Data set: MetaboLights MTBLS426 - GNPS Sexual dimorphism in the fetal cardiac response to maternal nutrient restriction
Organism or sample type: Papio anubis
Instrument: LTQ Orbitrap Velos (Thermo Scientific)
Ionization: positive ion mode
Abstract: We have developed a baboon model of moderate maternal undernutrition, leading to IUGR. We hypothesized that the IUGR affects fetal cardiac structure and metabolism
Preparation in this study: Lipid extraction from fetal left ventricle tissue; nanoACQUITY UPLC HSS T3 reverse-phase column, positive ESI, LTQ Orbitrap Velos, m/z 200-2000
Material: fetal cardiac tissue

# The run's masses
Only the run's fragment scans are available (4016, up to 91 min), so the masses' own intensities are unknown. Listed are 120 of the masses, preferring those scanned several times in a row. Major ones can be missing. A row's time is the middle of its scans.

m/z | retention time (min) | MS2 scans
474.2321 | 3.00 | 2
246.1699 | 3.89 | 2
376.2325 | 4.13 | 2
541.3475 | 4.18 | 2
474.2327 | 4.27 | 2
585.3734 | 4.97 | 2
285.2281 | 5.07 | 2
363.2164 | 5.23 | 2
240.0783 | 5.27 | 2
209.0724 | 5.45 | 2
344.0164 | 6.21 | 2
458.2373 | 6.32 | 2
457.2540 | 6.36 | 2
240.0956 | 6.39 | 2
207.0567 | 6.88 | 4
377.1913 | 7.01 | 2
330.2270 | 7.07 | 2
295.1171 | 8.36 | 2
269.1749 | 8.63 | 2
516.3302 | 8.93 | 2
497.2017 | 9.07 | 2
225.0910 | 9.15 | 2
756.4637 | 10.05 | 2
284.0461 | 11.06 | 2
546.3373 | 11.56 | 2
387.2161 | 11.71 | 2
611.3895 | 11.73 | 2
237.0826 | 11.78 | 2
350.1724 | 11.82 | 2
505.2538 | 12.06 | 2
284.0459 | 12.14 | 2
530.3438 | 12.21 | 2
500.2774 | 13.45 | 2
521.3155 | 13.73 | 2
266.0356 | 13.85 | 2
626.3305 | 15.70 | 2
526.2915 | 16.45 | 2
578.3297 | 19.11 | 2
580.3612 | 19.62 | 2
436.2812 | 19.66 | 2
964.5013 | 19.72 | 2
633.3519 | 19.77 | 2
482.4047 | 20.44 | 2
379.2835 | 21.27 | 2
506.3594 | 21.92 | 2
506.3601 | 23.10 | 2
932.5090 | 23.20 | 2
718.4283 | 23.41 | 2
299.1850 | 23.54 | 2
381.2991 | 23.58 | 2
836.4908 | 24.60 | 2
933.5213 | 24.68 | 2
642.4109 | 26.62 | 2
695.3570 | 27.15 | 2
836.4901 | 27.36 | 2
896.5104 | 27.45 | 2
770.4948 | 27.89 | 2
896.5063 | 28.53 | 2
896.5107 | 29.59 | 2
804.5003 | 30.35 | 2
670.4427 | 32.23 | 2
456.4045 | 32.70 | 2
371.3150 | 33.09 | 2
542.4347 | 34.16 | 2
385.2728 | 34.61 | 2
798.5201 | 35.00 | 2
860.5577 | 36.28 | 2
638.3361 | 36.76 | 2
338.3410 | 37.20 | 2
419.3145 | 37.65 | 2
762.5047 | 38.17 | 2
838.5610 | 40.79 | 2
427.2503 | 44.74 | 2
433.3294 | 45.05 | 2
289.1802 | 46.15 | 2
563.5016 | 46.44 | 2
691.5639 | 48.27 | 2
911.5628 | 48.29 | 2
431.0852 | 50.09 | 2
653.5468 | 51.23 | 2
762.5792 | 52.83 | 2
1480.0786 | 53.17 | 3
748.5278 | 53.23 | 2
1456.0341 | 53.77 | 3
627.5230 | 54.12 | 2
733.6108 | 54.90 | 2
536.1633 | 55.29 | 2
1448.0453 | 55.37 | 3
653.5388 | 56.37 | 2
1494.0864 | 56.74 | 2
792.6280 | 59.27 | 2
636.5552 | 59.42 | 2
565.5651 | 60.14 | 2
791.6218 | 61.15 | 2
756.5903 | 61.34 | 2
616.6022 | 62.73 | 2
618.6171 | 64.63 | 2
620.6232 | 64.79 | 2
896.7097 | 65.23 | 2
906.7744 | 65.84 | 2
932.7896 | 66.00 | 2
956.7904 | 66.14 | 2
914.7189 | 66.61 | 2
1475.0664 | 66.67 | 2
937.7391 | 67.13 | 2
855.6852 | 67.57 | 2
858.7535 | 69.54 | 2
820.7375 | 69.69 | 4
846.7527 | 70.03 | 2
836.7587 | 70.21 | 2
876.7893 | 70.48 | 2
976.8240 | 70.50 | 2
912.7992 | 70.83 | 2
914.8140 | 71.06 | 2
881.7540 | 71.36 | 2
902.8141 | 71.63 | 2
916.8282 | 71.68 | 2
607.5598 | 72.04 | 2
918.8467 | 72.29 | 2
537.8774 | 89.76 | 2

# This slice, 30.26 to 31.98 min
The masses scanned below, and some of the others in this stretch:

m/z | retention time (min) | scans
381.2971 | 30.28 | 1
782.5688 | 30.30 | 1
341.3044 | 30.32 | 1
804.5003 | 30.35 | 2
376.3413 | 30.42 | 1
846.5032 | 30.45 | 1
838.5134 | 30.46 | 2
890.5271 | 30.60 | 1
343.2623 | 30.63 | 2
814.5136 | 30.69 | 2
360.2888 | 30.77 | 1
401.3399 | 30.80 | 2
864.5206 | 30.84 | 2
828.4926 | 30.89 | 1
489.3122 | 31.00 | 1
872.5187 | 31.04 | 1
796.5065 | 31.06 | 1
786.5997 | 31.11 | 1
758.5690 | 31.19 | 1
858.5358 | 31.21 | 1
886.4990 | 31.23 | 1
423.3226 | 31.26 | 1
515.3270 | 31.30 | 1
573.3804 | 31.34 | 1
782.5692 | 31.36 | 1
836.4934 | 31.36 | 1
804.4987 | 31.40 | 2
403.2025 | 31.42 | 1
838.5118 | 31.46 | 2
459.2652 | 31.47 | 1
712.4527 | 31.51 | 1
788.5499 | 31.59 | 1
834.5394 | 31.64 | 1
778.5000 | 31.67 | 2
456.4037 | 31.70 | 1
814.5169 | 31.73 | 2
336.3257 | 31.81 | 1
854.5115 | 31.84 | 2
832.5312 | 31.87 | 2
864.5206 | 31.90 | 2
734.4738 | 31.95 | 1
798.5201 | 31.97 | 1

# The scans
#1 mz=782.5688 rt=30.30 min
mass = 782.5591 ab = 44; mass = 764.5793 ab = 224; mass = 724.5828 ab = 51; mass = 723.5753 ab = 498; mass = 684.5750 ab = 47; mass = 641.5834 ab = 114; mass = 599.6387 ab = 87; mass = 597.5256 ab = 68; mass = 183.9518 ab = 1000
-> Best ion formula, uncertain: C44H81NO8P+. Much of the strong signal is not assigned to this ion.

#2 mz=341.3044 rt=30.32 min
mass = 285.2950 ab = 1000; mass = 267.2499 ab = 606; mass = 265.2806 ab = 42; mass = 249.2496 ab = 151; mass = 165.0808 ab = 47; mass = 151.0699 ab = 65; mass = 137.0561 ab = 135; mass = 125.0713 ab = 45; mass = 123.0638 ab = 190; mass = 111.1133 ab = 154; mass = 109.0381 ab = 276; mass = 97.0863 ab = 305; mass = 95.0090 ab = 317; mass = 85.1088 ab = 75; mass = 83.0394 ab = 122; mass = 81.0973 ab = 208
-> Best ion formula, uncertain: C21H41O3+. This scan alone may not settle the call. Much of the strong signal is not assigned to this ion.

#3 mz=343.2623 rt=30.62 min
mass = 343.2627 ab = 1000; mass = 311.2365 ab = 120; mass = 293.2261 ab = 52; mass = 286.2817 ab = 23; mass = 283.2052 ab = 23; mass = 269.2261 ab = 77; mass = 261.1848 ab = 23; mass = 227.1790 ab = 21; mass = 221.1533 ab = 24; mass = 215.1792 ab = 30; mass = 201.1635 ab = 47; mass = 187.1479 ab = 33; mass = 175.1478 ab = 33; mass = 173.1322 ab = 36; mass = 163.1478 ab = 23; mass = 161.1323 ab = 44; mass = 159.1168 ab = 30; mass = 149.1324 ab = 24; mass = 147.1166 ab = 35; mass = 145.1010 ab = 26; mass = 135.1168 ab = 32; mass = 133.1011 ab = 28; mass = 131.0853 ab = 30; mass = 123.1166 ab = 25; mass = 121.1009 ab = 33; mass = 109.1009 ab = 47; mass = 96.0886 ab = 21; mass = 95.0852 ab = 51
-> Precursor loses CH4O to 311.2365. A weak lead: FA 22:6 methyl ester, C23H34O2, [M+H]+. (p = 0.59)

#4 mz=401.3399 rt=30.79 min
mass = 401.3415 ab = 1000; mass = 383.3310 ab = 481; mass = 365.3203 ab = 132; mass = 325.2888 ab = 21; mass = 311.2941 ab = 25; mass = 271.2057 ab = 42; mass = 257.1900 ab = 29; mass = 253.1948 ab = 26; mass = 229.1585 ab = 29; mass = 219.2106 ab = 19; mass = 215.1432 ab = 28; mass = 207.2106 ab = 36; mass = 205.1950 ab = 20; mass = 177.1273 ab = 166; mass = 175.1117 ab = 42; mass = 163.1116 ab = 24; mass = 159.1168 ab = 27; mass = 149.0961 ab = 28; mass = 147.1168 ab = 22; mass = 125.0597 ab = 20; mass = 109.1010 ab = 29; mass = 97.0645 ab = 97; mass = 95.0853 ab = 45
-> C27H44O2, [M+H]+: 7-alpha-hydroxy-4-cholesten-3-one or an isomer (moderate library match). C1(=O)C=C2CC(O)C3C(CCC4(C)C(C(C)CCCC(C)C)CCC34)C2(C)CC1 The spectrum does not separate it from 7alpha-Hydroxy-4-cholesten-3-one (CC(C)CCCC(C)C1CCC2C3C(O)C=C4CC(=O)CCC4(C)C3CCC12C).

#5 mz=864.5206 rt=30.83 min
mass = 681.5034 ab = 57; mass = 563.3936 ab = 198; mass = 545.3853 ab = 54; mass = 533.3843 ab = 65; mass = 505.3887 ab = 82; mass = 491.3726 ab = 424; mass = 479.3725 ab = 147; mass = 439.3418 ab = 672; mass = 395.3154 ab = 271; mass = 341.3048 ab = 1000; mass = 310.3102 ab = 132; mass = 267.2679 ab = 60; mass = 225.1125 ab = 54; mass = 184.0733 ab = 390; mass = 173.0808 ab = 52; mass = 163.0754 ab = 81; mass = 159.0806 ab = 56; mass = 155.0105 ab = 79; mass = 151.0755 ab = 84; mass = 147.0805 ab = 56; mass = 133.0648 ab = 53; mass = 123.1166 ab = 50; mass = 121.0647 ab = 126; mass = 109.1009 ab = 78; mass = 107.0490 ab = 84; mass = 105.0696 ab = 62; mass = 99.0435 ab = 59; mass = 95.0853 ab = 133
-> Fragments with one fitting formula: 109.1009 C8H13+, 105.0696 C8H9+, 95.0853 C7H11+.

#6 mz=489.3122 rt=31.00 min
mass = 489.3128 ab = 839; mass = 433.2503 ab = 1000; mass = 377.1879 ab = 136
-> Precursor loses C4H8 to 433.2503. Likely formula C29H45O4P ([M+H]+, ion C29H46O4P+). (p = 0.84).
Possible structures for C29H45O4P [M+H]+ (probability):
  bis(2,4-ditert-butylphenyl) methyl phosphate, COP(=O)(Oc1ccc(C(C)(C)C)cc1C(C)(C)C)Oc1ccc(C(C)(C)C)cc1C(C)(C)C: 0.27
  other: 0.73

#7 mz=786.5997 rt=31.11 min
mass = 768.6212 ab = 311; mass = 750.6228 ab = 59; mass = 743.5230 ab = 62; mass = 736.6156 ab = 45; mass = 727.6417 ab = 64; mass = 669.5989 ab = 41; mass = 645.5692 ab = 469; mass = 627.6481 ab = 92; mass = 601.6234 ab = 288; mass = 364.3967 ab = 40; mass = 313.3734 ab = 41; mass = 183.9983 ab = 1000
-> Best ion formula, uncertain: C44H85NO8P+. Much of the strong signal is not assigned to this ion.

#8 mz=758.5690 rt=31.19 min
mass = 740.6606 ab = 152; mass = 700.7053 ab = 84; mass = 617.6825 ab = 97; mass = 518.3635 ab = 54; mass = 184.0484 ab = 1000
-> Best ion formula, uncertain: C42H81NO8P+. (p = 0.57)

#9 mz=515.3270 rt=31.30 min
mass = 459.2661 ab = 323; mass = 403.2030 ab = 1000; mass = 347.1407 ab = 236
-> Precursor loses C4H8 to 459.2661. Likely formula C31H47O4P ([M+H]+, ion C31H48O4P+). (p = 0.85)

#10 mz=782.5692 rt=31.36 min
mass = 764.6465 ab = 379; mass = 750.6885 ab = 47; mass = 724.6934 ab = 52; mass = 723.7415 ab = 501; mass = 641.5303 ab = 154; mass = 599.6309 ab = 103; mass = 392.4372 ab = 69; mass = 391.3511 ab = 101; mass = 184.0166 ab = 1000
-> A weak lead: PC 36:4, C44H80NO8P, [M+H]+. (p = 0.64)

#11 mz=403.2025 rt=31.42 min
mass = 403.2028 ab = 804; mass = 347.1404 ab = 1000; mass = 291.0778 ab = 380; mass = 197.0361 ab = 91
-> Precursor loses C4H8 to 347.1404. Best ion formula, uncertain: C23H32O4P+. (p = 0.60).
Possible structures for C23H31O4P [M+H]+ (probability):
  Cc1cc2c(c(C(C)(C)C)c1)OP(=O)(O)Oc1c(cc(C)cc1C(C)(C)C)C2: 0.31
  other: 0.69

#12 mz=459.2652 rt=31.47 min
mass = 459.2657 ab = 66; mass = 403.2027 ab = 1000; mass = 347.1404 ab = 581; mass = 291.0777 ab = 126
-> Precursor loses C4H8 to 403.2027. Best ion formula, uncertain: C27H40O4P+. (p = 0.54)

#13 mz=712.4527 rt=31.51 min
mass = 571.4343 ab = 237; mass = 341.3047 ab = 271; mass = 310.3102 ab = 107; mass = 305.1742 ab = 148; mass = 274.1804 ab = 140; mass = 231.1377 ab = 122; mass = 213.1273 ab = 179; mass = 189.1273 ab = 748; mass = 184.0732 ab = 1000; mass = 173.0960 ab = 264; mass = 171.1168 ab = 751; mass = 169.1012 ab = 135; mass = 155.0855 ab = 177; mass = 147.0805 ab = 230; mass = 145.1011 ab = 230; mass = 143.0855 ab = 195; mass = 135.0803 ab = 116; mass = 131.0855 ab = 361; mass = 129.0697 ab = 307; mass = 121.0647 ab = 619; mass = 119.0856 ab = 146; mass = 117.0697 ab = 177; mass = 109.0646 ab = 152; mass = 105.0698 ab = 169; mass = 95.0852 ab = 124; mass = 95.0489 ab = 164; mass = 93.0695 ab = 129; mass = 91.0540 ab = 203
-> Precursor loses C2H8NO4P to 571.4343. Best ion formula, uncertain: C38H67NO9P+. (p = 0.59)

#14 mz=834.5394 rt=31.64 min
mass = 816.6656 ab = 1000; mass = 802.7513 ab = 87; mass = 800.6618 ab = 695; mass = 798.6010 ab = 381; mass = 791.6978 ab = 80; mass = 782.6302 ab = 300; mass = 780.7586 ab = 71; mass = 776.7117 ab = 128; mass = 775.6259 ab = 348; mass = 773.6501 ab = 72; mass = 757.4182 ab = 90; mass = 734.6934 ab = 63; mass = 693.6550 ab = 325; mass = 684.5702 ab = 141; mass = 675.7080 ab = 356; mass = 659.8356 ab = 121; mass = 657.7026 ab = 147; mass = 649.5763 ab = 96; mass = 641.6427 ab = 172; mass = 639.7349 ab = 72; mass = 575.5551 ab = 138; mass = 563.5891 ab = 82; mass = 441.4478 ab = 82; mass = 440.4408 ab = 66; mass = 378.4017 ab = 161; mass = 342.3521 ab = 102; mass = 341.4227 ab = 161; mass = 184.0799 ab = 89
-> Best ion formula, uncertain: C43H79NO12P+. What was isolated is the M+2 isotope of that ion.

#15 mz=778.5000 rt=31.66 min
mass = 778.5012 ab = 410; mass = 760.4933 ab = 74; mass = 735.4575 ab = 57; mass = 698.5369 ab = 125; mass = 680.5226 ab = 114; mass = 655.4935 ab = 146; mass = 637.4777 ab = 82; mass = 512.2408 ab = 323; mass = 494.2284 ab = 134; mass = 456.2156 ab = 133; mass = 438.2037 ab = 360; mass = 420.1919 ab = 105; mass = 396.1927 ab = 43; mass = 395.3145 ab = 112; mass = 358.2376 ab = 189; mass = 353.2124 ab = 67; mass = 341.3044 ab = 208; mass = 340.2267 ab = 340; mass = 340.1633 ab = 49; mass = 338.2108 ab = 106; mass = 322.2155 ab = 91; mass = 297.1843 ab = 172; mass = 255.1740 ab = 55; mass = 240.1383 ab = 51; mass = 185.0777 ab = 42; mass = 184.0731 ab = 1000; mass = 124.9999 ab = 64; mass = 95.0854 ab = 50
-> Precursor loses HPO3 to 698.5369, H3PO4 to 680.5226. Best ion formula, uncertain: C43H73NO9P+. (p = 0.74)

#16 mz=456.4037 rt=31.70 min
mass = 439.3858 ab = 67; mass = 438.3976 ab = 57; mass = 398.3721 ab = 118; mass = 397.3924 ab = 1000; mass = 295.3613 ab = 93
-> Best ion formula, uncertain: C27H54NO4+. (p = 0.89).
Possible structures for C27H50O4 [M+NH4]+ (probability):
  3-docosoxycarbonylbut-3-enoic acid, C=C(CC(=O)O)C(=O)OCCCCCCCCCCCCCCCCCCCCCC: 0.09
  other: 0.91

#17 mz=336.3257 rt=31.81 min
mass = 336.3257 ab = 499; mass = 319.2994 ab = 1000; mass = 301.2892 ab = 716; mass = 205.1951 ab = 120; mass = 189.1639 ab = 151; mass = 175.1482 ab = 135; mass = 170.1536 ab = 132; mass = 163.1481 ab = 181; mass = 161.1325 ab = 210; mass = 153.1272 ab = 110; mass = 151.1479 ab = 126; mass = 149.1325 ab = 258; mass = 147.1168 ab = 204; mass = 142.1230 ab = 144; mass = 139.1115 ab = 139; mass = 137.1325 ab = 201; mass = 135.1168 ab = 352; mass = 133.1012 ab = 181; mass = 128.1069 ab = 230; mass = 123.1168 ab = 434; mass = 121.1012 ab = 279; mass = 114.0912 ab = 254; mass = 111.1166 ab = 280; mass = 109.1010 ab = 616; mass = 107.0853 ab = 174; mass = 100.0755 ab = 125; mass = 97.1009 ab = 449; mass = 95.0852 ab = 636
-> Precursor loses NH3 to 319.2994, H2O + NH3 to 301.2892. A weak lead: FA 22:2 amide, C22H41NO, [M+H]+. (p = 0.62)

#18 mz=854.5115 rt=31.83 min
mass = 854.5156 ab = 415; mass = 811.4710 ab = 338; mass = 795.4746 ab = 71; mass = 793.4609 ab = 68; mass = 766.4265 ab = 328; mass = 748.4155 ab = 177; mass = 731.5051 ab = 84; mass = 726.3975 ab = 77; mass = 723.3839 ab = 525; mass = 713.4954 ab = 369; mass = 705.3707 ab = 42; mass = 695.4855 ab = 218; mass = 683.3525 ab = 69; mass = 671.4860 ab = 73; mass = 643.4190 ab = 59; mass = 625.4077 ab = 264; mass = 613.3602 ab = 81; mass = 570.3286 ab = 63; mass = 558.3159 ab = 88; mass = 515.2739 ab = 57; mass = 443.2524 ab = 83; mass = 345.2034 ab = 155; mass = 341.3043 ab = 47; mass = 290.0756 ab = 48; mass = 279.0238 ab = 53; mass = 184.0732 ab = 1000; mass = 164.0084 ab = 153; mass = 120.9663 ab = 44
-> Precursor loses C2H8NO4P to 713.4954. Best ion formula, uncertain: C43H78NNaO12P+. Another ion of the same compound would help confirm this. (p = 0.72)

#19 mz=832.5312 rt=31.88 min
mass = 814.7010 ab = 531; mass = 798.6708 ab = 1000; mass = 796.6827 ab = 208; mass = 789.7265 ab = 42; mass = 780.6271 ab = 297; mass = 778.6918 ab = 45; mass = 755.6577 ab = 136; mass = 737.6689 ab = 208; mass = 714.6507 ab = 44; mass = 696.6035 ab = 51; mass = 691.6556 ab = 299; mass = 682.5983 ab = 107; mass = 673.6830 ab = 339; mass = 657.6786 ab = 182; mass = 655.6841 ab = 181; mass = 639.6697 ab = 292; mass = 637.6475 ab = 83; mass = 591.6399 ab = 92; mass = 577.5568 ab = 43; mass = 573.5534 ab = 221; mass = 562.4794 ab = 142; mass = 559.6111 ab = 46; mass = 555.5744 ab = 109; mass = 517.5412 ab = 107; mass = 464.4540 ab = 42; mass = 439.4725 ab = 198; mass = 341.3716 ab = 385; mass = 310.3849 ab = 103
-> Best ion formula, uncertain: C43H79NO12P+. This scan alone may not settle the call. Much of the strong signal is not assigned to this ion.

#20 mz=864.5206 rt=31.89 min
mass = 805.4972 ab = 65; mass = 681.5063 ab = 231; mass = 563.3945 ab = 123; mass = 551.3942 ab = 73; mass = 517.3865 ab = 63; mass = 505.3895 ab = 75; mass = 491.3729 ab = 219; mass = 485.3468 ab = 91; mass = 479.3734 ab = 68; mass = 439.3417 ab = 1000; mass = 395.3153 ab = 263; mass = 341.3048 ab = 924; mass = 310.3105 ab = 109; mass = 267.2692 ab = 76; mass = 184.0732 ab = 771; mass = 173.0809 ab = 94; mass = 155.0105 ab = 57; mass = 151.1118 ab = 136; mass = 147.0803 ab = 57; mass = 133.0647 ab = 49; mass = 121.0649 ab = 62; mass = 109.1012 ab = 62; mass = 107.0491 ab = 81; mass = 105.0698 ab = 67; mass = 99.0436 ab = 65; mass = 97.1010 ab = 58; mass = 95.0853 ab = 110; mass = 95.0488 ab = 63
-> Fragments with one fitting formula: 109.1012 C8H13+, 105.0698 C8H9+, 97.1010 C7H13+, 95.0853 C7H11+.

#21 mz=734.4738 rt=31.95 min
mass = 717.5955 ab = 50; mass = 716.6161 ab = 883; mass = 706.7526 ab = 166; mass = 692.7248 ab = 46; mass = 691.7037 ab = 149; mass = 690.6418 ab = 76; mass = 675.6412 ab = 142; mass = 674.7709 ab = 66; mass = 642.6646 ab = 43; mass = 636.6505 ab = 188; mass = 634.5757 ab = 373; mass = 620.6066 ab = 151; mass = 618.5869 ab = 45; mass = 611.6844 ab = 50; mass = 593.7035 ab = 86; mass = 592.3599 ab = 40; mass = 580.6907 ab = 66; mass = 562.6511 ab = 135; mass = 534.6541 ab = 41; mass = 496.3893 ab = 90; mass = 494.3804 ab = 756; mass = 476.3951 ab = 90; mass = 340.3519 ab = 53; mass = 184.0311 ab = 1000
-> Best ion formula, uncertain: C41H69NO8P+.

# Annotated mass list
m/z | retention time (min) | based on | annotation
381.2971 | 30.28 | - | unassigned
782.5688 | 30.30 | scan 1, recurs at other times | tentatively C44H81NO8P+ (the spectrum may be mixed) (perhaps background, or a peak's tail)
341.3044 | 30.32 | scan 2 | tentatively C21H41O3+ (the spectrum may be mixed)
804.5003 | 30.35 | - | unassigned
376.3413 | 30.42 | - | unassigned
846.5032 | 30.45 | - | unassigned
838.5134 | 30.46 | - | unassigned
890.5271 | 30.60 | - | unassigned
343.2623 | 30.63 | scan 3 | tentatively FA 22:6 methyl ester, C23H34O2 [M+H]+
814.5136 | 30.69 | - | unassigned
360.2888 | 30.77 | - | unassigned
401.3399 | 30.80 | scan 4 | tentatively 7-alpha-hydroxy-4-cholesten-3-one or an isomer, C27H44O2 [M+H]+
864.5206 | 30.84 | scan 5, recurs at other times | unassigned (perhaps background, or a peak's tail)
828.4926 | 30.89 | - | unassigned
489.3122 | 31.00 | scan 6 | probably C29H45O4P [M+H]+
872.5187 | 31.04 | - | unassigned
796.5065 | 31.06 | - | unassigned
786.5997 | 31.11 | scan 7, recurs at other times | tentatively C44H85NO8P+ (the spectrum may be mixed) (perhaps background, or a peak's tail)
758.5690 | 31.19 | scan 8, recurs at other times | tentatively C42H81NO8P+ (perhaps background, or a peak's tail)
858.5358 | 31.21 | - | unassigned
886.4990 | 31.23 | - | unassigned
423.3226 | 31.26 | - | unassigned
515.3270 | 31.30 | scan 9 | probably C31H47O4P [M+H]+
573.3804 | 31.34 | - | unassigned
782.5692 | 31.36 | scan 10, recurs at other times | tentatively PC 36:4, C44H80NO8P [M+H]+ (perhaps background, or a peak's tail)
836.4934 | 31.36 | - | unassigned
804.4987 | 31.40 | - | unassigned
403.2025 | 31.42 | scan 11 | tentatively C23H32O4P+
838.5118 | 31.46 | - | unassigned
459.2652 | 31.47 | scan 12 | tentatively C27H40O4P+
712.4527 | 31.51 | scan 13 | tentatively C38H67NO9P+
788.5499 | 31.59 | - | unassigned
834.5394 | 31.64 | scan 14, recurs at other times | perhaps an isotope peak of C43H79NO12P+ (perhaps background, or a peak's tail)
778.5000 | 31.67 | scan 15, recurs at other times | tentatively C43H73NO9P+ (perhaps background, or a peak's tail)
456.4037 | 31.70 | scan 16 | tentatively C27H54NO4+
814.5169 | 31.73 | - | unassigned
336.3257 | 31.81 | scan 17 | tentatively FA 22:2 amide, C22H41NO [M+H]+, usually a lab contaminant
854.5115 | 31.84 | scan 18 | tentatively C43H78NNaO12P+
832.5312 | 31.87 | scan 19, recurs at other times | tentatively C43H79NO12P+ (the spectrum may be mixed) (perhaps background, or a peak's tail)
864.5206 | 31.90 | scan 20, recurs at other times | unassigned (perhaps background, or a peak's tail)
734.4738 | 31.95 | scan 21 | tentatively C41H69NO8P+
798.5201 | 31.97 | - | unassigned